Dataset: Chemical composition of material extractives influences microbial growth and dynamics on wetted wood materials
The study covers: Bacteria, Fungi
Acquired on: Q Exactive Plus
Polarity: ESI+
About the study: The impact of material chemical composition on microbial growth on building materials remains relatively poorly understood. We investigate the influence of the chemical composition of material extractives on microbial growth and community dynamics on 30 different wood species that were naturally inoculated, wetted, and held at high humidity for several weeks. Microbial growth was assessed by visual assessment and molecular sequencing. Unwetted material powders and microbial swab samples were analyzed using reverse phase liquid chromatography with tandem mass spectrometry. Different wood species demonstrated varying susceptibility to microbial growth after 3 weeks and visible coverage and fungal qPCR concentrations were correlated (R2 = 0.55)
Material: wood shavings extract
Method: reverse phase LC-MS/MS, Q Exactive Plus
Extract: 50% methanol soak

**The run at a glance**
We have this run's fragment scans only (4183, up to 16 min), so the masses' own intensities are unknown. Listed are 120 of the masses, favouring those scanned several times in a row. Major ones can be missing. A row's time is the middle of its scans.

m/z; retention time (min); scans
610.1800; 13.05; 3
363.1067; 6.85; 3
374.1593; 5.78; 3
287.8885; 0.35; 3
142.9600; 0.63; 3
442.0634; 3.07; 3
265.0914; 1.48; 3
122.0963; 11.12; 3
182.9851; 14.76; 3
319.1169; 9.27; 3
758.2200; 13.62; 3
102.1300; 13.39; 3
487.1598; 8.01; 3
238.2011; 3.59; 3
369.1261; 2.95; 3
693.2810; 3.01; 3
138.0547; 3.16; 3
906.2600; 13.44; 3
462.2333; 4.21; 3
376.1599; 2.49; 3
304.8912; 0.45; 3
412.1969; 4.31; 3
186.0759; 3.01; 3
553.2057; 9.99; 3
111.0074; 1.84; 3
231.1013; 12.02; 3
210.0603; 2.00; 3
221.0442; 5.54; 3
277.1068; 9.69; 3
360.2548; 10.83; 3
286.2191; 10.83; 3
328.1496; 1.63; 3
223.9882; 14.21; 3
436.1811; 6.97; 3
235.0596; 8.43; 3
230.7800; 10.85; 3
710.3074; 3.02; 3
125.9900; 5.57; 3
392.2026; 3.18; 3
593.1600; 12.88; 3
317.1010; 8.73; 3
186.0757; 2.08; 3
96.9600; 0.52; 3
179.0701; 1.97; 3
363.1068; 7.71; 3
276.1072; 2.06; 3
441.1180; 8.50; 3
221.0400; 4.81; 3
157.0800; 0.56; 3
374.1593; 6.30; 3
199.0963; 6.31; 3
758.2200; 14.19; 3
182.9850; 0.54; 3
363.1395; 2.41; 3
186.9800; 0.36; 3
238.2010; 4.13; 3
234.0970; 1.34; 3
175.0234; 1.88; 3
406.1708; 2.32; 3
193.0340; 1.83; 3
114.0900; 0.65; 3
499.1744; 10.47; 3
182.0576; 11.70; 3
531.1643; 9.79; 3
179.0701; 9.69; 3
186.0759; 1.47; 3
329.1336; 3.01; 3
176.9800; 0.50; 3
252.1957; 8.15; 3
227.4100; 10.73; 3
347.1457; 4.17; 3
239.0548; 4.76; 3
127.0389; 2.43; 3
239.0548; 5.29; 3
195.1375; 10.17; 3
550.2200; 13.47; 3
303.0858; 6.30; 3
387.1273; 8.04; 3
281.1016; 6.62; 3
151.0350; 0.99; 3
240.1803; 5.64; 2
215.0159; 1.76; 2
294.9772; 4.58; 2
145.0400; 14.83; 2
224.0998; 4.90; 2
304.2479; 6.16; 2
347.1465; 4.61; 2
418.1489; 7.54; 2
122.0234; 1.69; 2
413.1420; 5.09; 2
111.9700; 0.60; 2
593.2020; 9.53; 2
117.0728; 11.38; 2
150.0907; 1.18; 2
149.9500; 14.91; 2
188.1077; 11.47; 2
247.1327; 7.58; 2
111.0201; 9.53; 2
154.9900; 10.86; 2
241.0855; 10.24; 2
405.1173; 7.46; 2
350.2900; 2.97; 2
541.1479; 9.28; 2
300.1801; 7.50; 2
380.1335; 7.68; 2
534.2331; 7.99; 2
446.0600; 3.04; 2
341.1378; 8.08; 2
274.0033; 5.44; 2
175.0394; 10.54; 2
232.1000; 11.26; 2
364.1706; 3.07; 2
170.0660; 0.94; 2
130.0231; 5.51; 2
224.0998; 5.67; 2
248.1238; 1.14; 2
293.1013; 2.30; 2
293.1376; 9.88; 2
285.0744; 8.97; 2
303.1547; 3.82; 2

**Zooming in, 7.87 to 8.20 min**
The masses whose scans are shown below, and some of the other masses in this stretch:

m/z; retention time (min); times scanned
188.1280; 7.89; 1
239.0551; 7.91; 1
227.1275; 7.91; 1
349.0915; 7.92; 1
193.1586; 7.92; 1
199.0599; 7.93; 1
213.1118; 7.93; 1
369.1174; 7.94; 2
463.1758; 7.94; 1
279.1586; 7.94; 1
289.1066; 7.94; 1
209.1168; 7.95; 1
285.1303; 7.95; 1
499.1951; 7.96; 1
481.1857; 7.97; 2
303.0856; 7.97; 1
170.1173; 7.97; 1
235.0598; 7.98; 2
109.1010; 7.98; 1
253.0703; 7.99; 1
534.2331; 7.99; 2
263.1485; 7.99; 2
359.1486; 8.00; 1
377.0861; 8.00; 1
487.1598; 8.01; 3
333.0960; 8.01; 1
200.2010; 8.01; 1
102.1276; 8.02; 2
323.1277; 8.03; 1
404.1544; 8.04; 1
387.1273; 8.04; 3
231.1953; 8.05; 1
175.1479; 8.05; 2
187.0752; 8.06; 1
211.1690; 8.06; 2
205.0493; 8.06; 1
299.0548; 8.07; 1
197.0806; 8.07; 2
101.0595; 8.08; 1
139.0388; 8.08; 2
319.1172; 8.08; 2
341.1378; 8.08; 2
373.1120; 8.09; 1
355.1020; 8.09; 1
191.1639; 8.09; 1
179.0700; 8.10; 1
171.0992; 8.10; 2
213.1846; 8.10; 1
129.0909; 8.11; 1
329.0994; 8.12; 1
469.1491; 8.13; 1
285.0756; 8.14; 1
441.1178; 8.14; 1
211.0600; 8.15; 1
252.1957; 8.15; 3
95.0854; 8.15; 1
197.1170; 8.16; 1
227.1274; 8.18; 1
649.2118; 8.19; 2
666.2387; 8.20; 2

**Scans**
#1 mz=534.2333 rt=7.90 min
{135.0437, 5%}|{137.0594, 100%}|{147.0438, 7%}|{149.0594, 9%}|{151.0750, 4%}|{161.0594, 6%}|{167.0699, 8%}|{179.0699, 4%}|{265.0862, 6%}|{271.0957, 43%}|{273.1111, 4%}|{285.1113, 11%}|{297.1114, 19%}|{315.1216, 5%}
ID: Assigned ions: 297.1114 C18H17O4+, 285.1113 C17H17O4+, 271.0957 C16H15O4+, 167.0699 C9H11O3+, 149.0594 C9H9O2+, 137.0594 C8H9O2+. Likely formula C27H32O10 ([M+NH4]+, ion C27H36NO10+). Confidence 0.98. Class: Dibenzylbutane lignans.
Structure candidates for C27H32O10 [M+NH4]+, most likely first: COc1cc(C(O)C(CO)Oc2ccc(C(O)C(CO)c3ccc(O)c(OC)c3)cc2OC)ccc1O: 0.44; COc1cc(C(O)C(CO)Oc2ccc(C(O)C(CO)Oc3ccccc3OC)cc2OC)ccc1O: 0.06; not listed: 0.50

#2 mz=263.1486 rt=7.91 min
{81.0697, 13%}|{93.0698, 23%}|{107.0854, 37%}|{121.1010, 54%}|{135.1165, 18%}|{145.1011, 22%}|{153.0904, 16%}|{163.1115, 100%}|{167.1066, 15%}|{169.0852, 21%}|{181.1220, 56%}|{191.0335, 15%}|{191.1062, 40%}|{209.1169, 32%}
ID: Assigned product ions: 181.1220 C11H17O2+, 163.1115 C11H15O+. Likely formula C12H22O6 ([M+H]+, ion C12H23O6+). Confidence 0.98.

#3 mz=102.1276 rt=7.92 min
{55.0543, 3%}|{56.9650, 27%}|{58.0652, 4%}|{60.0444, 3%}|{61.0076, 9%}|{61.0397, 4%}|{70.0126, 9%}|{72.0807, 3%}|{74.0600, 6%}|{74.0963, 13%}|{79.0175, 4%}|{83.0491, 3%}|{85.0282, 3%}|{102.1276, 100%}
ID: Peaks explained: 74.0963 C4H12N+, 58.0652 C3H8N+, 55.0543 C4H7+. Composition C6H16N+; not identified further.

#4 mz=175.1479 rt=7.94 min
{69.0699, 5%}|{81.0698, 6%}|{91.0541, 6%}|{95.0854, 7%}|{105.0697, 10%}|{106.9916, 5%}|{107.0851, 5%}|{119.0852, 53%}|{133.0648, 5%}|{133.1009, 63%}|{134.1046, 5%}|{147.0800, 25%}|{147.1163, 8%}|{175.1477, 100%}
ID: Assigned ions: 133.1009 C10H13+, 119.0852 C9H11+. Composition C13H19+; not identified further. Confidence 1.00.
Structure candidates for C13H20O [M+H-H2O]+, most likely first: 2,5,5-trimethyl-1,3,6,7-tetrahydronaphthalen-2-ol, CC1(O)CC=C2C(=CCCC2(C)C)C1: 0.12; CC1=CC2=CC(O)CC(C)(C)C2CC1 (in silico): 0.03; not listed: 0.85

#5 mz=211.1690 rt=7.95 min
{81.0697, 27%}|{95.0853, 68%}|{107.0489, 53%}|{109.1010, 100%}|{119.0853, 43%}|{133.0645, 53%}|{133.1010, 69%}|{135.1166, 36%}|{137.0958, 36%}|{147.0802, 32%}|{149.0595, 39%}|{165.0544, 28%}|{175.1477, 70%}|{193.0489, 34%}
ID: Assigned product ions: 175.1477 C13H19+, 109.1010 C8H13+. Composition C13H23O2+; not identified further. Confidence 0.97.

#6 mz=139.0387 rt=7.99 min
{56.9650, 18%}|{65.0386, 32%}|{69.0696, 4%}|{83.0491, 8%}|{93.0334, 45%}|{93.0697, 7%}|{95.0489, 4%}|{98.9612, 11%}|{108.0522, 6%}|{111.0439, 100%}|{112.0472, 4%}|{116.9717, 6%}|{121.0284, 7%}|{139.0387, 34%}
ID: Fragments: 111.0439 C6H7O2+, 93.0334 C6H5O+, 83.0491 C5H7O+, 65.0386 C5H5+. Composition C7H7O3+; not identified further. Possibly formed in the source. Confidence 1.00.

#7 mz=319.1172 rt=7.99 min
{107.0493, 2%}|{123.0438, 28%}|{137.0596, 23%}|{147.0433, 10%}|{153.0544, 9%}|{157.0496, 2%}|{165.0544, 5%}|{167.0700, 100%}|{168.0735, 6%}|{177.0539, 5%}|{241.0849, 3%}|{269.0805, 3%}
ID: Peaks explained: 167.0700 C9H11O3+, 123.0438 C7H7O2+. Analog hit: Epiafzelechin Trimethyl Ether | COc1ccc(C2Oc3cc(OC)cc(OC)c3CC2O)cc1 | [M+H]+ | delta +1.9793 | +O -CH2. 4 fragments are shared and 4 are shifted. Ion C17H19O6+, neutral C17H18O6. Treat the relationship as a lead only.

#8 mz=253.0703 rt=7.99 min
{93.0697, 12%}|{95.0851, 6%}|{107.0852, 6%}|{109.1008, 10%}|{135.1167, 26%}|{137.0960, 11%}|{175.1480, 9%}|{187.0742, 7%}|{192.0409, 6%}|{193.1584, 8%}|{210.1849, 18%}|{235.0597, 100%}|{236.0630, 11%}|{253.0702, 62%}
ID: Tentative composition C12H13O6+. Another ion of the same compound would help confirm this. Confidence 0.77.

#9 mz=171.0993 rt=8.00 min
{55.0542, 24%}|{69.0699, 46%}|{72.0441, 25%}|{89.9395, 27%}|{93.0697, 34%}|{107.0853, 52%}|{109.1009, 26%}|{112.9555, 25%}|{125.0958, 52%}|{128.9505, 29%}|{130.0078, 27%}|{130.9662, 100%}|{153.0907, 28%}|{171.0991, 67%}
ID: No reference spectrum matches. No confident formula.

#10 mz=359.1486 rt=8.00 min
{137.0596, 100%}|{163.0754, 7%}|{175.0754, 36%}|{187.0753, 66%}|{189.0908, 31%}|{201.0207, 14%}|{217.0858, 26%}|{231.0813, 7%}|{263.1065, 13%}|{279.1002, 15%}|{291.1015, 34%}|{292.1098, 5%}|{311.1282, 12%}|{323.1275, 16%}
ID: Fragments: 291.1015 C19H15O3+, 187.0753 C12H11O2+, 175.0754 C11H11O2+, 137.0596 C8H9O2+. [M+H]+ of C20H22O6. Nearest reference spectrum pinoresinol, C1(c2ccc(O)c(OC)c2)OCC2C(c3ccc(O)c(OC)c3)OCC12; the fit is partial, so an isomer is as likely.

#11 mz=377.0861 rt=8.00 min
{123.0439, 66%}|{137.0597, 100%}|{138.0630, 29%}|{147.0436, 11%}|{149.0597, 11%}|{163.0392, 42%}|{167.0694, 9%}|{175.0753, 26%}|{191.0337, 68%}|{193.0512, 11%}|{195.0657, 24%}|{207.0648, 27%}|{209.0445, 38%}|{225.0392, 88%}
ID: Peaks explained: 225.0392 C10H9O6+, 137.0597 C8H9O2+. Tentative composition C18H17O9+. Confidence 0.81.
Structure candidates for C18H16O9 [M+H]+, most likely first: Decarboxythamnolic acid, COc1cc(C)c(C(=O)Oc2c(C)cc(O)c(C=O)c2O)c(O)c1C(=O)O: 0.12; Cc1cc(O)c(C=O)c(O)c1OC(=O)Cc1cc(O)c(C)c(O)c1C(=O)O: 0.07; not listed: 0.81

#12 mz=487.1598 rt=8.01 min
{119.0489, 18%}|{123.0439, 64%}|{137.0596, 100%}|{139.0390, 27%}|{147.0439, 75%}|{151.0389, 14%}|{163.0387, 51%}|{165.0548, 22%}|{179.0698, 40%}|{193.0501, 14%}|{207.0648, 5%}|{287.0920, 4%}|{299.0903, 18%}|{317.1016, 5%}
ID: Peaks explained: 163.0387 C9H7O3+, 147.0439 C9H7O2+, 137.0596 C8H9O2+, 123.0439 C7H7O2+. Likely formula C25H26O10 ([M+H]+, ion C25H27O10+). Confidence 0.86.

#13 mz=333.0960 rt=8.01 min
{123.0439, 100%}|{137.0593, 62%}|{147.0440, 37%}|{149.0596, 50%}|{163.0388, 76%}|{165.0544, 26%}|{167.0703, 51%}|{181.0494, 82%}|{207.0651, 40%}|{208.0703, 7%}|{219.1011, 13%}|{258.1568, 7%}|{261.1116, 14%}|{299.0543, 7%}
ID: Peaks explained: 181.0494 C9H9O4+, 123.0439 C7H7O2+. Likely formula C17H16O7 ([M+H]+, ion C17H17O7+). Confidence 0.95.

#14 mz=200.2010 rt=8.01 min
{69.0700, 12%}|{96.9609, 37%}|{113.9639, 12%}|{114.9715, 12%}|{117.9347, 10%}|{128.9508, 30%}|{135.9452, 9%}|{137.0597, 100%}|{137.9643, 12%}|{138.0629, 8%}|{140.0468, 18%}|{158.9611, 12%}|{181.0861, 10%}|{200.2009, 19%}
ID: Tentative composition C12H26NO+. This scan alone may not settle the call. Some main peaks are unassigned, so the spectrum may be mixed.

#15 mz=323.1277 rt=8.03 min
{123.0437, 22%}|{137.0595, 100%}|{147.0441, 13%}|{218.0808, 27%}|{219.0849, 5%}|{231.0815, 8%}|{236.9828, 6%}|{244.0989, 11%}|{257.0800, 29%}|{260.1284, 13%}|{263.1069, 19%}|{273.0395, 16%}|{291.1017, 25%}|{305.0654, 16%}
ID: Fragments: 291.1017 C19H15O3+, 263.1069 C18H15O2+, 257.0800 C15H13O4+, 147.0441 C9H7O2+, 137.0595 C8H9O2+, 123.0437 C7H7O2+. Likely formula C20H18O4 ([M+H]+, ion C20H19O4+). Confidence 0.79.

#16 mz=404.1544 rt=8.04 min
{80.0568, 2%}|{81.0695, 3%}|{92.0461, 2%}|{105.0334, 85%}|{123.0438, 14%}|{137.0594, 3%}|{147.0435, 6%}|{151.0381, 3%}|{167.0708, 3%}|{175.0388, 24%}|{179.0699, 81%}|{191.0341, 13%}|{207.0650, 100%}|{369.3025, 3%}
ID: Composition C17H26NO10+; not identified further. Another ion of the same compound would help confirm this. Confidence 0.92.

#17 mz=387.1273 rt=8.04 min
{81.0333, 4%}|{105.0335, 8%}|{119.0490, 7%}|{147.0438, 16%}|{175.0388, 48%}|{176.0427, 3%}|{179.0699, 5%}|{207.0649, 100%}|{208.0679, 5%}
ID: Assigned ions: 207.0649 C11H11O4+, 179.0699 C10H11O3+, 175.0388 C10H7O3+, 147.0438 C9H7O2+, 119.0490 C8H7O+, 105.0335 C7H5O+. Likely formula C17H22O10 ([M+H]+, ion C17H23O10+). Confidence 0.99.
Structure candidates for C17H22O10 [M+H]+, most likely first: COc1cc(C=CC(=O)OCC2OC(O)C(O)C(O)C2O)cc(OC)c1O: 0.11; Sinapoylhexoside, COc1cc(C=CC(=O)OC2OC(CO)C(O)C(O)C2O)cc(OC)c1O: 0.10; not listed: 0.79

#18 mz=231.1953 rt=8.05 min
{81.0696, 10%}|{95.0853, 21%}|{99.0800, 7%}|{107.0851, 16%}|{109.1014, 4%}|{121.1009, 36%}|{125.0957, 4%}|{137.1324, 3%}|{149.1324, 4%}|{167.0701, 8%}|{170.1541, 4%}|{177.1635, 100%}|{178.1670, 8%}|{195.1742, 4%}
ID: Fragments: 177.1635 C13H21+, 121.1009 C9H13+, 107.0851 C8H11+, 99.0800 C6H11O+, 95.0853 C7H11+, 81.0696 C6H9+. Likely formula C13H26O3 ([M+H]+, ion C13H27O3+). Confidence 0.96.

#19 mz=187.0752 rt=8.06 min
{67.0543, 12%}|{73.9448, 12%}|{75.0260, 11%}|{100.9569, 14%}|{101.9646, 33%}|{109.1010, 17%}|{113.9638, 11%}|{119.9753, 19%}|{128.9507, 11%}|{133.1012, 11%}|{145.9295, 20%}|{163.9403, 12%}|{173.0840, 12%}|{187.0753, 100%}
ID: Composition C12H11O2+; not identified further. Another ion of the same compound would help confirm this. Some main peaks are unassigned, so the spectrum may be mixed.

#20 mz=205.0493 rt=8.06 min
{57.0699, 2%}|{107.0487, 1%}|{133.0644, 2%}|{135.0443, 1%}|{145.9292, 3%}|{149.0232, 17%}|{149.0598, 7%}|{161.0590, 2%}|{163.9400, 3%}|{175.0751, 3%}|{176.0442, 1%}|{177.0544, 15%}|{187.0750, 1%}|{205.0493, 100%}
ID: Fragment formulas: 177.0544 C10H9O3+, 161.0590 C10H9O2+, 149.0598 C9H9O2+, 149.0232 C8H5O3+, 135.0443 C8H7O2+, 133.0644 C9H9O+. Composition C11H9O4+; not identified further. Confidence 1.00.

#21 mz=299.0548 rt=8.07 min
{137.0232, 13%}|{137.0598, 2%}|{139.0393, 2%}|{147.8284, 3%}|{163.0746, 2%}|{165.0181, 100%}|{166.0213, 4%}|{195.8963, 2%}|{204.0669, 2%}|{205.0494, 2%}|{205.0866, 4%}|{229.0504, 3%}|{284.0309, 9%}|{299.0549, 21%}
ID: Peaks explained: 165.0181 C8H5O4+, 137.0232 C7H5O3+. Tentative composition C16H11O6+. Confidence 0.57.

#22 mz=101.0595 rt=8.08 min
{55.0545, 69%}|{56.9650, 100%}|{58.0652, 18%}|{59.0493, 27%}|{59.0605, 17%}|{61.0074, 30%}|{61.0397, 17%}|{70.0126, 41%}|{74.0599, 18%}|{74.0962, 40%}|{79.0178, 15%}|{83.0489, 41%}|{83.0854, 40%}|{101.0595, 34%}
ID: Fragments: 83.0489 C5H7O+, 55.0545 C4H7+. Composition C5H9O2+; not identified further. Possibly formed in the source. Some main peaks are unassigned, so the spectrum may be mixed.

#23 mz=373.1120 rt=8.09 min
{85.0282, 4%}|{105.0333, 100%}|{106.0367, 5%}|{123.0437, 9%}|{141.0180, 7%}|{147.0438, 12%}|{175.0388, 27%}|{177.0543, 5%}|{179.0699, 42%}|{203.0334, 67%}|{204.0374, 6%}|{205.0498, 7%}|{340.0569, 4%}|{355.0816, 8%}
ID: Fragment formulas: 203.0334 C11H7O4+, 179.0699 C10H11O3+, 175.0388 C10H7O3+, 105.0333 C7H5O+. Likely O=C(OCC(O)COC1OC(C(=O)O)C(O)C(O)C1O)c1ccccc1 or a close isomer (C16H20O10, [M+H]+). Confidence 0.75. Class: Organooxygen compounds.
Structure candidates for C16H20O10 [M+H]+, most likely first: O=C(OCC(O)COC1OC(C(=O)O)C(O)C(O)C1O)c1ccccc1: 0.43; not listed: 0.57

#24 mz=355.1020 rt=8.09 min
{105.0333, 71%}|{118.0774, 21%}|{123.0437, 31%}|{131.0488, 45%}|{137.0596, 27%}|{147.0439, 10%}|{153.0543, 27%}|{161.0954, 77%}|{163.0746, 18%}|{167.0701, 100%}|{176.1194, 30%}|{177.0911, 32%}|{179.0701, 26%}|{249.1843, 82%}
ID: Assigned ions: 167.0701 C9H11O3+, 161.0954 C11H13O+, 105.0333 C7H5O+. Tentative composition C16H19O9+. Confidence 0.64.

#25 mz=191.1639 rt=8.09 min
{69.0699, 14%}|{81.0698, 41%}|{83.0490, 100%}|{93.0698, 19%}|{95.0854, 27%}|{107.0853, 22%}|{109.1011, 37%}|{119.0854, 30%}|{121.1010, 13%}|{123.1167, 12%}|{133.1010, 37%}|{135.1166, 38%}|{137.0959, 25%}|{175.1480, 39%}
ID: Fragments: 109.1011 C8H13+, 95.0854 C7H11+, 83.0490 C5H7O+, 81.0698 C6H9+. Tentative composition C10H23O3+. Confidence 0.60.

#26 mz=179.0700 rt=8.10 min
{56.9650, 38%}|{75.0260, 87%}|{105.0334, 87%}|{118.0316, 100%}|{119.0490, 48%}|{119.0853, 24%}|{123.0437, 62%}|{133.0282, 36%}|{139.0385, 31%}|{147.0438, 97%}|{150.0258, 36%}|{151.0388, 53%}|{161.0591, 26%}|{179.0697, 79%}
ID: Fragment formulas: 151.0388 C8H7O3+, 147.0438 C9H7O2+, 123.0437 C7H7O2+, 105.0334 C7H5O+. Likely formula C10H10O3 ([M+H]+, ion C10H11O3+). Confidence 0.81.

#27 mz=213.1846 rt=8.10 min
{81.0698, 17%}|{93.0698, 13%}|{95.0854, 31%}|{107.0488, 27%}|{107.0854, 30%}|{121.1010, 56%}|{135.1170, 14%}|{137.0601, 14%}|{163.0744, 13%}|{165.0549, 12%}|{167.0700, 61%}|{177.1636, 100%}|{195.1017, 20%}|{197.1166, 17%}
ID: Peaks explained: 177.1636 C13H21+, 135.1170 C10H15+, 107.0854 C8H11+, 95.0854 C7H11+, 93.0698 C7H9+, 81.0698 C6H9+. Likely formula C13H24O2 ([M+H]+, ion C13H25O2+).

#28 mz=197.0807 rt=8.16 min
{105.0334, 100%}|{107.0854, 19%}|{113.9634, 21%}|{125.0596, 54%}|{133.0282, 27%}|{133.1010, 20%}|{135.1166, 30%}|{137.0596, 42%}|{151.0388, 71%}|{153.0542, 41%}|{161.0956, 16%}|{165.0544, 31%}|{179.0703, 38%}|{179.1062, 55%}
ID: Peaks explained: 151.0388 C8H7O3+, 125.0596 C7H9O2+, 105.0334 C7H5O+. Composition C10H13O4+; not identified further. Confidence 0.99.

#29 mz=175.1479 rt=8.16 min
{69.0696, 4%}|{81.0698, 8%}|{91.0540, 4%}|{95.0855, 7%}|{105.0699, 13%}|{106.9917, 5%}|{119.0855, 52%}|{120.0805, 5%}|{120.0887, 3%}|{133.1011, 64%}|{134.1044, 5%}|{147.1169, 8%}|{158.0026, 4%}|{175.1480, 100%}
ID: Assigned ions: 133.1011 C10H13+, 119.0855 C9H11+. Composition C13H19+; not identified further. Confidence 1.00.
Structure candidates for C13H20O [M+H-H2O]+, most likely first: 2,5,5-trimethyl-1,3,6,7-tetrahydronaphthalen-2-ol, CC1(O)CC=C2C(=CCCC2(C)C)C1: 0.12; CC1=CC2=CC(O)CC(C)(C)C2CC1 (in silico): 0.03; not listed: 0.85

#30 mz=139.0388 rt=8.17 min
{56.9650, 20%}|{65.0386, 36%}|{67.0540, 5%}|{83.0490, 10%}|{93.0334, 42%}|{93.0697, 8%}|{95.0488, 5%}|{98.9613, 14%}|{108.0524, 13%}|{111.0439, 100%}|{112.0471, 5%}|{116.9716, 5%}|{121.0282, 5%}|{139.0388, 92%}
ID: Fragments: 111.0439 C6H7O2+, 93.0334 C6H5O+. Composition C7H7O3+; not identified further. Possibly formed in the source. Confidence 1.00.

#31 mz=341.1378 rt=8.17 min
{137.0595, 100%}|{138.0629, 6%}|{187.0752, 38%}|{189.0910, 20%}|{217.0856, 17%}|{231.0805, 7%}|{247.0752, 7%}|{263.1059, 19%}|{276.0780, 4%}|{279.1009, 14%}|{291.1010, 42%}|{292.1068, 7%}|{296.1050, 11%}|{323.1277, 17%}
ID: Comes out with scan 10, and together they fit one molecule, C20H22O6, as [M+H]+ there and [M+H-H2O]+ here. The ion is then C20H21O5+.

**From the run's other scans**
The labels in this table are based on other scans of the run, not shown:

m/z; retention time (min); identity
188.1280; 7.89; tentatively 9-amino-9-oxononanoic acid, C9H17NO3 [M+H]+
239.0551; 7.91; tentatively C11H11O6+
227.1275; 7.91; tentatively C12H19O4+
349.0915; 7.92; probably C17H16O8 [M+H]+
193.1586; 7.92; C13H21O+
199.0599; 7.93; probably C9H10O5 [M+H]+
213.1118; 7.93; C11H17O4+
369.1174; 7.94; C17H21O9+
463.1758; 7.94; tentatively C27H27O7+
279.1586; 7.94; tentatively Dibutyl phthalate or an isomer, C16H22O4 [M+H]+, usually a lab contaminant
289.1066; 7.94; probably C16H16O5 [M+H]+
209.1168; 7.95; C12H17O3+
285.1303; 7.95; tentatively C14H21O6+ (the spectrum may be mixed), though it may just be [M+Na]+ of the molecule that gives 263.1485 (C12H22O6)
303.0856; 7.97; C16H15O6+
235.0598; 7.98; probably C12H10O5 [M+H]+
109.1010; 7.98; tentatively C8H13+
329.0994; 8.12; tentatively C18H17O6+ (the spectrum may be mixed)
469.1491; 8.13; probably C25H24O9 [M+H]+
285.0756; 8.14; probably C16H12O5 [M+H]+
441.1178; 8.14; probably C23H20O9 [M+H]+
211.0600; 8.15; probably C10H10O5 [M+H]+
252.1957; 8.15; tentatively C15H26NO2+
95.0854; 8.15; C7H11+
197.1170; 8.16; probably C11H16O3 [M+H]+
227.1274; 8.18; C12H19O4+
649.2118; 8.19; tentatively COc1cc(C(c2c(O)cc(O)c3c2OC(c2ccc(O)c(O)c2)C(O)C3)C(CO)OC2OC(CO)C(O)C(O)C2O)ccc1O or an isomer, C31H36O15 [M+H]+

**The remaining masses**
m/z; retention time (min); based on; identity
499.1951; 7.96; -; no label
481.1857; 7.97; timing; probably [M+H-2H2O]+ of the molecule that gives 534.2331 (C27H32O10)
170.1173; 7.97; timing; probably [M+H-H2O]+ of the molecule that gives 188.1280 (tentatively 9-amino-9-oxononanoic acid)
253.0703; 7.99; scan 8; tentatively C12H13O6+
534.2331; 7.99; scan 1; probably C27H32O10 [M+NH4]+
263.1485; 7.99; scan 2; probably C12H22O6 [M+H]+
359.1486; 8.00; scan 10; tentatively pinoresinol or an isomer, C20H22O6 [M+H]+
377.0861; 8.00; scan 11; tentatively C18H17O9+
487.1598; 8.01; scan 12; probably C25H26O10 [M+H]+
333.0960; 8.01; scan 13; probably C17H16O7 [M+H]+
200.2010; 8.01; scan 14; tentatively C12H26NO+ (the spectrum may be mixed)
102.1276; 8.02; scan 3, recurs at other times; probably C6H16N+ (perhaps background, or a peak's tail)
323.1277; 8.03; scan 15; probably C20H18O4 [M+H]+
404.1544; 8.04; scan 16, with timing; probably [M+NH4]+ of the molecule that gives 387.1273 (C17H22O10)
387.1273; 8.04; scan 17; probably C17H22O10 [M+H]+
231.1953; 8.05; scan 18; probably C13H26O3 [M+H]+
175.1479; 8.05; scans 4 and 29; C13H19+
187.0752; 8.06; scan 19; probably C12H11O2+ (the spectrum may be mixed)
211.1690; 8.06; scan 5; C13H23O2+
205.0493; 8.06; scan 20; C11H9O4+
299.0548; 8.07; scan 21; tentatively C16H11O6+
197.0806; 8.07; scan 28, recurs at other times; C10H13O4+ (perhaps background, or a peak's tail)
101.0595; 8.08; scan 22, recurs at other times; probably C5H9O2+ (the spectrum may be mixed) (perhaps background, or a peak's tail)
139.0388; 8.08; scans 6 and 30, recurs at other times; C7H7O3+ (perhaps background, or a peak's tail)
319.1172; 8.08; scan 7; probably C17H18O6 [M+H]+
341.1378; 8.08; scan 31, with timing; probably [M+H-H2O]+ of the molecule that gives 359.1486 (tentatively pinoresinol or an isomer)
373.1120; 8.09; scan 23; likely O=C(OCC(O)COC1OC(C(=O)O)C(O)C(O)C1O)c1ccccc1 or an isomer, C16H20O10 [M+H]+
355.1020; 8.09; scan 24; tentatively C16H19O9+
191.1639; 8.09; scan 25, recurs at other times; tentatively C10H23O3+ (perhaps background, or a peak's tail)
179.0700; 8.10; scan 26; probably C10H10O3 [M+H]+
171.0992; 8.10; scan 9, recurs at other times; no label (perhaps background, or a peak's tail)
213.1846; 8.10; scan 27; probably C13H24O2 [M+H]+
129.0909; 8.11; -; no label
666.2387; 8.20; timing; probably [M+NH4]+ of the molecule that gives 649.2118 (C31H36O15)

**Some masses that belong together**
- At 7.89 min, 2 masses probably come from one molecule, tentatively 9-amino-9-oxononanoic acid (C9H17NO3): 188.1280 [M+H]+ and 170.1173 [M+H-H2O]+.
- At 7.99 min, 2 masses probably come from one molecule, C27H32O10: 534.2331 [M+NH4]+ and 481.1857 [M+H-2H2O]+.
- At 8.00 min, 2 masses probably come from one molecule, tentatively pinoresinol or an isomer (C20H22O6): 359.1486 [M+H]+ and 341.1378 [M+H-H2O]+.
- At 8.04 min, 2 masses probably come from one molecule, C17H22O10: 387.1273 [M+H]+ and 404.1544 [M+NH4]+.
- At 8.19 min, 2 masses probably come from one molecule, tentatively COc1cc(C(c2c(O)cc(O)c3c2OC(c2ccc(O)c(O)c2)C(O)C3)C(CO)OC2OC(CO)C(O)C(O)C2O)ccc1O or an isomer (C31H36O15): 649.2118 [M+H]+ and 666.2387 [M+NH4]+.